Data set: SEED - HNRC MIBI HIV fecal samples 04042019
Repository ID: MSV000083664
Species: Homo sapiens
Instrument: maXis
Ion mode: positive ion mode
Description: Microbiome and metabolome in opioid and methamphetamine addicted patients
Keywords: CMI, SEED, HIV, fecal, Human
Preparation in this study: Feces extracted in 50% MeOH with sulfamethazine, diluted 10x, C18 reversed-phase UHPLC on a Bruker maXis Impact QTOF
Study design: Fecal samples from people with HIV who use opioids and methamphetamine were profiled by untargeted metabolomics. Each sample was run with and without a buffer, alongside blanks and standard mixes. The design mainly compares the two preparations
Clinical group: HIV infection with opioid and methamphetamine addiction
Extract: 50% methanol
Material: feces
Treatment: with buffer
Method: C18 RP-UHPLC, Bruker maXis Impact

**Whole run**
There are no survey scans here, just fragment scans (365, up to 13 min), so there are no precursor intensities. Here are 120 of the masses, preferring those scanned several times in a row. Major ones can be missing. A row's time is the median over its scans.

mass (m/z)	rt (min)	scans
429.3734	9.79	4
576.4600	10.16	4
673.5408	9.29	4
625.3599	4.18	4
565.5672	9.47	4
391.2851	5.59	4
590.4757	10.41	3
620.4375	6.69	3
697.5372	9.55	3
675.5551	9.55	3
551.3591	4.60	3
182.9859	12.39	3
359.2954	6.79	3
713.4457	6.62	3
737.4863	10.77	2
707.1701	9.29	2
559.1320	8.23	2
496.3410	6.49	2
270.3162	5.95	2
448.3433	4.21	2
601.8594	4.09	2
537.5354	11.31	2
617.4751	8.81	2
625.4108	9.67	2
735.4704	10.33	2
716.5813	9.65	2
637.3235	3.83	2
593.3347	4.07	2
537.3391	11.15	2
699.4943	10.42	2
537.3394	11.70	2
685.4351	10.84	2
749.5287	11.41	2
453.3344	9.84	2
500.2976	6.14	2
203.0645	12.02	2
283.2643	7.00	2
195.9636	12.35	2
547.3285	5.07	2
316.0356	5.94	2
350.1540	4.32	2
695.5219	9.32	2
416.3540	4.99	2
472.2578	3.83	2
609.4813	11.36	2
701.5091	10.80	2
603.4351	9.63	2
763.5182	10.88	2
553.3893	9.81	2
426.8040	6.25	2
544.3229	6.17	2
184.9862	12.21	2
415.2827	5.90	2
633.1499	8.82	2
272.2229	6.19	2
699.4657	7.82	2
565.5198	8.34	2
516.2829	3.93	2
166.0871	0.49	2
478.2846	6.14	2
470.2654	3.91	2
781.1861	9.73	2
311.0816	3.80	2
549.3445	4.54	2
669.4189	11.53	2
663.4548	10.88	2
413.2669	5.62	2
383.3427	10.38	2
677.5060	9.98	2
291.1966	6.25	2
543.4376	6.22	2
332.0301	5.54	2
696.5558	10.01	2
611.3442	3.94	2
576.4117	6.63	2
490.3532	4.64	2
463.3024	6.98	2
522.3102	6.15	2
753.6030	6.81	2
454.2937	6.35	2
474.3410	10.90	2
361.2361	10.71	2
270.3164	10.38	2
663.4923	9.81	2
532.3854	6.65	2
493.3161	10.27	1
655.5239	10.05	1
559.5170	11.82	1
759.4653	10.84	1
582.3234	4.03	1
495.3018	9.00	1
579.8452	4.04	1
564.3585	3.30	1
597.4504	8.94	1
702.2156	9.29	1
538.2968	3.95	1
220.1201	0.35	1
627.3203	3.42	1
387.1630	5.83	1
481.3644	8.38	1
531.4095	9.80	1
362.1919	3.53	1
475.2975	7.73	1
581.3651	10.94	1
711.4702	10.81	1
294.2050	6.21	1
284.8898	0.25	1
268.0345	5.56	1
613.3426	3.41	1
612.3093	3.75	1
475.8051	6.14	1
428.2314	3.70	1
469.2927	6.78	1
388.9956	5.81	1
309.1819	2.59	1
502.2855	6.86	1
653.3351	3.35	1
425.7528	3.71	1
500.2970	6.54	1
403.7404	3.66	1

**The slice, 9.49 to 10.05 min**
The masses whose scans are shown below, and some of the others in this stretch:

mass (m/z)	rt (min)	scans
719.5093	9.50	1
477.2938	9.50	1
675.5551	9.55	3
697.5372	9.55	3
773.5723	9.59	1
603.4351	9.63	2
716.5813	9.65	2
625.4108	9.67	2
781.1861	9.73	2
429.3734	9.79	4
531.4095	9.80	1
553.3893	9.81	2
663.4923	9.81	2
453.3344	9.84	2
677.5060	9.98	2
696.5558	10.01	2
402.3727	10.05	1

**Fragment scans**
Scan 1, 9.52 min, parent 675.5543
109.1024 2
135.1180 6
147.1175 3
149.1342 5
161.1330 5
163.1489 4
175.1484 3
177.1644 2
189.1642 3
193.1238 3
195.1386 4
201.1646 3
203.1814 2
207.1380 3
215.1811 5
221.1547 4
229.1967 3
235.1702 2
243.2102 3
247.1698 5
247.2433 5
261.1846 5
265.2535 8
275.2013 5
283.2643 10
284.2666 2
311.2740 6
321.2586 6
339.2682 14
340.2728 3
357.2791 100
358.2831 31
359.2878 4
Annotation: Composition C42H75O6+; not identified further.

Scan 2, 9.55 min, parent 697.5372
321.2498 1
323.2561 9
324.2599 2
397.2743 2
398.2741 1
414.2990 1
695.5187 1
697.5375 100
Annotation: C42H74NaO6+; most likely C42H74O6 as [M+Na]+. No structure assigned. Likely class: Steroids and steroid derivatives.
Structure candidates for C42H74O6 [M+Na]+, most likely first: 0.14 CCCCCCC(O)CCCCCCCCCCC(=O)OC1CCC2(C)C(CCC3C2CC(O)C2(C)C(C(C)CCC(=O)O)CCC32)C1 (in silico); 0.04 CCCCCCC(O)CCCCCCCCCCC(=O)OC1CCC2(C)C(C1)CC(O)C1C2CCC2(C)C(C(C)CCC(=O)O)CCC12 (in silico); 0.82 not listed
Annotated peaks: m/z 323.2561 C18H36NaO3+; m/z 397.2743 C24H38NaO3+; m/z 697.5375 C42H74NaO6+ (precursor)

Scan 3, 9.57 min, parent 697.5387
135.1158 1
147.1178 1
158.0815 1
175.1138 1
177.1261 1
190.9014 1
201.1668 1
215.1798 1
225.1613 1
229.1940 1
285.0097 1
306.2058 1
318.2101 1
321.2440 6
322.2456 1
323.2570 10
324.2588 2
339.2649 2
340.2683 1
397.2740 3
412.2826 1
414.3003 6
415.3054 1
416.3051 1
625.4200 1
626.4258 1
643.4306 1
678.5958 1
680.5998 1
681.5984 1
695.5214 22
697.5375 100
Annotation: Tentative composition C42H74NaO6+.
Structure candidates for C42H74O6 [M+Na]+, most likely first: 0.08 CCCCCCC(O)CCCCCCCCCCC(=O)OC1CCC2(C)C(C1)CC(O)C1C2CCC2(C)C(C(C)CCC(=O)O)CCC12 (in silico); 0.03 CCCCCCC(O)CCCCCCCCCCC(=O)OC1CCC2(C)C(CCC3C2CC(O)C2(C)C(C(C)CCC(=O)O)CCC32)C1 (in silico); 0.89 not listed
Annotated peaks: m/z 321.2440 C20H33O3+; m/z 323.2570 C18H36NaO3+; m/z 397.2740 C24H38NaO3+; m/z 697.5375 C42H74NaO6+ (precursor)

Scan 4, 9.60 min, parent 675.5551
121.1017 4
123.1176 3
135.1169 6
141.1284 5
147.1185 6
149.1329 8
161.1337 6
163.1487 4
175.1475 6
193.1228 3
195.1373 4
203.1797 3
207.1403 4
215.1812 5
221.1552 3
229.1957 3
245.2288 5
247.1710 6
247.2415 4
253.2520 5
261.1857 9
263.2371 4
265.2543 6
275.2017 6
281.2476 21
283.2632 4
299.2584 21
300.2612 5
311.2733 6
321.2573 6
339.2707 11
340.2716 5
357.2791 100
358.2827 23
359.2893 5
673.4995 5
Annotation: Elutes with scan 2, and together they fit one molecule, C42H74O6, as [M+Na]+ there and [M+H]+ here. The ion is then C42H75O6+.

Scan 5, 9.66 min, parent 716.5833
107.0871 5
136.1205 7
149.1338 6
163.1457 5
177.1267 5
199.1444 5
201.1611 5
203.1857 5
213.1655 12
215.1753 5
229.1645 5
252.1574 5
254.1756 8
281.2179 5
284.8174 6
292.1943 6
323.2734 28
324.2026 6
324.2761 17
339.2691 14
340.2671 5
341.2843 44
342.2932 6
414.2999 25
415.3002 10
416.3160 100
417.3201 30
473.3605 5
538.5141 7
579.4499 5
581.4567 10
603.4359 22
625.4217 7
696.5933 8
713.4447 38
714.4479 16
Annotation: Tentative composition C44H78NO6+.

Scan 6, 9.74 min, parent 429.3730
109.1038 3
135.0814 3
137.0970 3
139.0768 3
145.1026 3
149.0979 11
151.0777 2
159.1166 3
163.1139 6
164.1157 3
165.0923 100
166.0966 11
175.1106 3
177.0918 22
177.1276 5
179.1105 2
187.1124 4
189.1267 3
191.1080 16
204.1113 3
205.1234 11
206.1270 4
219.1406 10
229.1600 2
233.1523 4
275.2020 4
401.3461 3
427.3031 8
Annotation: C29H49O2+; most likely C29H48O2 as [M+H]+. No structure assigned. Likely class: Prenol lipids.
Annotated peaks: m/z 165.0923 C10H13O2+; m/z 177.0918 C11H13O2+; m/z 177.1276 C12H17O+; m/z 191.1080 C12H15O2+; m/z 205.1234 C13H17O2+

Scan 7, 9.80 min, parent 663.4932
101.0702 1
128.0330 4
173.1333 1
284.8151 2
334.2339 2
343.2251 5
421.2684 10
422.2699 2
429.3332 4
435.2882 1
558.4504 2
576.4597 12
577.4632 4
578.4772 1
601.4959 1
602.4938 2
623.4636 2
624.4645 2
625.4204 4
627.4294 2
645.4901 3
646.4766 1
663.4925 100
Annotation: Composition C36H68N2NaO7+; not identified further.

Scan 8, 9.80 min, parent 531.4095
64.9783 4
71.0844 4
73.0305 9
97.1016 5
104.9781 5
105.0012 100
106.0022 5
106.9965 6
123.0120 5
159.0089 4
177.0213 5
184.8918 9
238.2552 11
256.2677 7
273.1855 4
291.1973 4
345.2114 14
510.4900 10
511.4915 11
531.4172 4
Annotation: C30H59O5S+; most likely C30H58O5S as [M+H]+. No structure assigned. Likely class: Carboxylic acids and derivatives. A better scan would help confirm this.
Structure candidates for C30H58O5S [M+H]+, most likely first: 0.12 Didodecyl 3,3'-sulphinylbispropionate, CCCCCCCCCCCCOC(=O)CC[S+]([O-])CCC(=O)OCCCCCCCCCCCC; 0.10 CCCCCCCCCCCCOC(=O)CCSCC(O)C(=O)OCCCCCCCCCCCC; 0.05 CCCCCCCCCCCCOC(=O)CCSCCC(=O)OCCCCCCCCCCCCO (in silico); 0.03 CCCCCCCCCCCCOC(=O)CCSCCC(OCCCCCCCCCCCC)=[O+][O-]; 0.03 CCCCCCCCCCCCOC(=O)CCSCCC(=O)OCCCCCCC(O)CCCCC; 0.67 not listed
Annotated peaks: m/z 97.1016 C7H13+; m/z 105.0012 C3H5O2S+; m/z 123.0120 C3H7O3S+; m/z 273.1855 C18H25O2+; m/z 291.1973 C18H27O3+; m/z 345.2114 C18H33O4S+ loss of C12H26O

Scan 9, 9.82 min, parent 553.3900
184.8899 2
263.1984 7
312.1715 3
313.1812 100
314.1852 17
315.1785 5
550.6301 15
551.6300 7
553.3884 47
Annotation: Comes out with scan 8, and together they fit one molecule, C30H58O5S, as [M+H]+ there and [M+Na]+ here. The ion is then C30H58NaO5S+.
Structure candidates for C30H58O5S [M+Na]+, most likely first: 0.37 Didodecyl 3,3'-sulphinylbispropionate, CCCCCCCCCCCCOC(=O)CC[S+]([O-])CCC(=O)OCCCCCCCCCCCC; 0.63 not listed
Annotated peaks: m/z 263.1984 C15H28NaO2+; m/z 313.1812 C15H30NaO3S+; m/z 553.3884 C30H58NaO5S+ (precursor)

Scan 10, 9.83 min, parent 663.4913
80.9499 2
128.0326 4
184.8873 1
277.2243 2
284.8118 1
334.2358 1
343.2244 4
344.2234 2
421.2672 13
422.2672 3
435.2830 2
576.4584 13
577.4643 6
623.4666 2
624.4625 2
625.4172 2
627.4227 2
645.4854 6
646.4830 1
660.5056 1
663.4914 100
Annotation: Composition C36H68N2NaO7+; not identified further. A better scan would help confirm this.

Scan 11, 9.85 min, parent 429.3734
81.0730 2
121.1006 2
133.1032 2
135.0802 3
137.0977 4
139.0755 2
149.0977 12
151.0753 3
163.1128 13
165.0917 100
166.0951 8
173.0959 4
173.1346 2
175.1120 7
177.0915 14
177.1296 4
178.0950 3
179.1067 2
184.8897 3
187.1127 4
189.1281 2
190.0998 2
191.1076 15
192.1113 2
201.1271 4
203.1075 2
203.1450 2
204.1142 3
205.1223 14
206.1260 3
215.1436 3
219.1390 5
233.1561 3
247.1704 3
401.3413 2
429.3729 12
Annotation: C29H49O2+; most likely C29H48O2 as [M+H]+. No structure assigned. Likely class: Prenol lipids.
Annotated peaks: m/z 137.0977 C9H13O+; m/z 149.0977 C10H13O+; m/z 163.1128 C11H15O+; m/z 165.0917 C10H13O2+; m/z 173.0959 C12H13O+; m/z 175.1120 C12H15O+; m/z 177.0915 C11H13O2+; m/z 187.1127 C13H15O+; m/z 191.1076 C12H15O2+; m/z 205.1223 C13H17O2+; m/z 219.1390 C14H19O2+; m/z 429.3729 C29H49O2+ (precursor)

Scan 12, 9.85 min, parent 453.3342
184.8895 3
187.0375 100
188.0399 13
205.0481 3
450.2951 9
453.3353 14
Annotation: Tentative formulas, best first: C23H50O6P+ 0.09.

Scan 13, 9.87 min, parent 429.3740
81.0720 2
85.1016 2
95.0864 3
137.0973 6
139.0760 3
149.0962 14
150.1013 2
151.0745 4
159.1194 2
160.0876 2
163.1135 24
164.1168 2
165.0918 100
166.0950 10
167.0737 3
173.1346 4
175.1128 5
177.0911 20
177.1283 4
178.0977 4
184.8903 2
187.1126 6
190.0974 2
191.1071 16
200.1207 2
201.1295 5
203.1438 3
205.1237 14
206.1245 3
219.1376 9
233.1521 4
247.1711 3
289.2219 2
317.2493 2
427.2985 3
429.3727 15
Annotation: C29H49O2+; most likely C29H48O2 as [M+H]+. No structure assigned. Likely class: Prenol lipids.
Annotated peaks: m/z 137.0973 C9H13O+; m/z 149.0962 C10H13O+; m/z 165.0918 C10H13O2+; m/z 175.1128 C12H15O+; m/z 177.0911 C11H13O2+; m/z 177.1283 C12H17O+; m/z 187.1126 C13H15O+; m/z 191.1071 C12H15O2+; m/z 205.1237 C13H17O2+; m/z 429.3727 C29H49O2+ (precursor)

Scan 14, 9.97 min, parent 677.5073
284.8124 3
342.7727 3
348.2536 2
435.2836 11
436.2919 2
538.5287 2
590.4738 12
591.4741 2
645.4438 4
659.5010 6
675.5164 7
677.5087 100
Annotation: Composition C37H70N2NaO7+; not identified further. A better scan would help confirm this.

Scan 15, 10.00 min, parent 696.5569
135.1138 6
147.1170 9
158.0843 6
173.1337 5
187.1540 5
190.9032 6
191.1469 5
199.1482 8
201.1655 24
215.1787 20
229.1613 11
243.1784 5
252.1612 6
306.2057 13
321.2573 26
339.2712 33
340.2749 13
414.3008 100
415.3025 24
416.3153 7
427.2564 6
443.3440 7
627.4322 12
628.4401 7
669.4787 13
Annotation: Tentative composition C44H74NO5+. A better scan would help confirm this.

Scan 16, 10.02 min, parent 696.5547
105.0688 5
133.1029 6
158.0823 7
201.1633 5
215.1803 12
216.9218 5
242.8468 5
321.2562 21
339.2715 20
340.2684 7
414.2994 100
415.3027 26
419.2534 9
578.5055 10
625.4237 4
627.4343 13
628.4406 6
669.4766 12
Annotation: Tentative composition C39H74N3O7+. This ion alone may not settle the call.
Annotated peaks: m/z 158.0823 C7H12NO3+; m/z 215.1803 C16H23+; m/z 578.5055 C38H64N3O+

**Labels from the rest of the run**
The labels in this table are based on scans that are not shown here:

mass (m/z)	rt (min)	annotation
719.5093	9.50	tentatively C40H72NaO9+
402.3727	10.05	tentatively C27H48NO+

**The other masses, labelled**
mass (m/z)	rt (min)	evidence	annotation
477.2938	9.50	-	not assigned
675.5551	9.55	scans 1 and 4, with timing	probably [M+H]+ of the molecule that gives 697.5372 (C42H74O6)
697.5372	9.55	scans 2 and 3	probably C42H74O6 [M+Na]+
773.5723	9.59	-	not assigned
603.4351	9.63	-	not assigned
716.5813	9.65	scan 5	tentatively C44H78NO6+
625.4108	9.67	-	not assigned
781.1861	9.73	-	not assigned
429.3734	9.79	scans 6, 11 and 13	probably C29H48O2 [M+H]+
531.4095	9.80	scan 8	probably C30H58O5S [M+H]+
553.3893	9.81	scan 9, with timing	probably [M+Na]+ of the molecule that gives 531.4095 (C30H58O5S)
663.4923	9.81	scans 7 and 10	probably C36H68N2NaO7+
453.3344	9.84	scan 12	not assigned
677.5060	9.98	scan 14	probably C37H70N2NaO7+
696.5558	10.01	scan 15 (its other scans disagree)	tentatively C44H74NO5+

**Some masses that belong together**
- At 9.55 min, 2 masses probably come from one molecule, C42H74O6: 697.5372 [M+Na]+ and 675.5551 [M+H]+.
- At 9.80 min, 2 masses probably come from one molecule, C30H58O5S: 531.4095 [M+H]+ and 553.3893 [M+Na]+.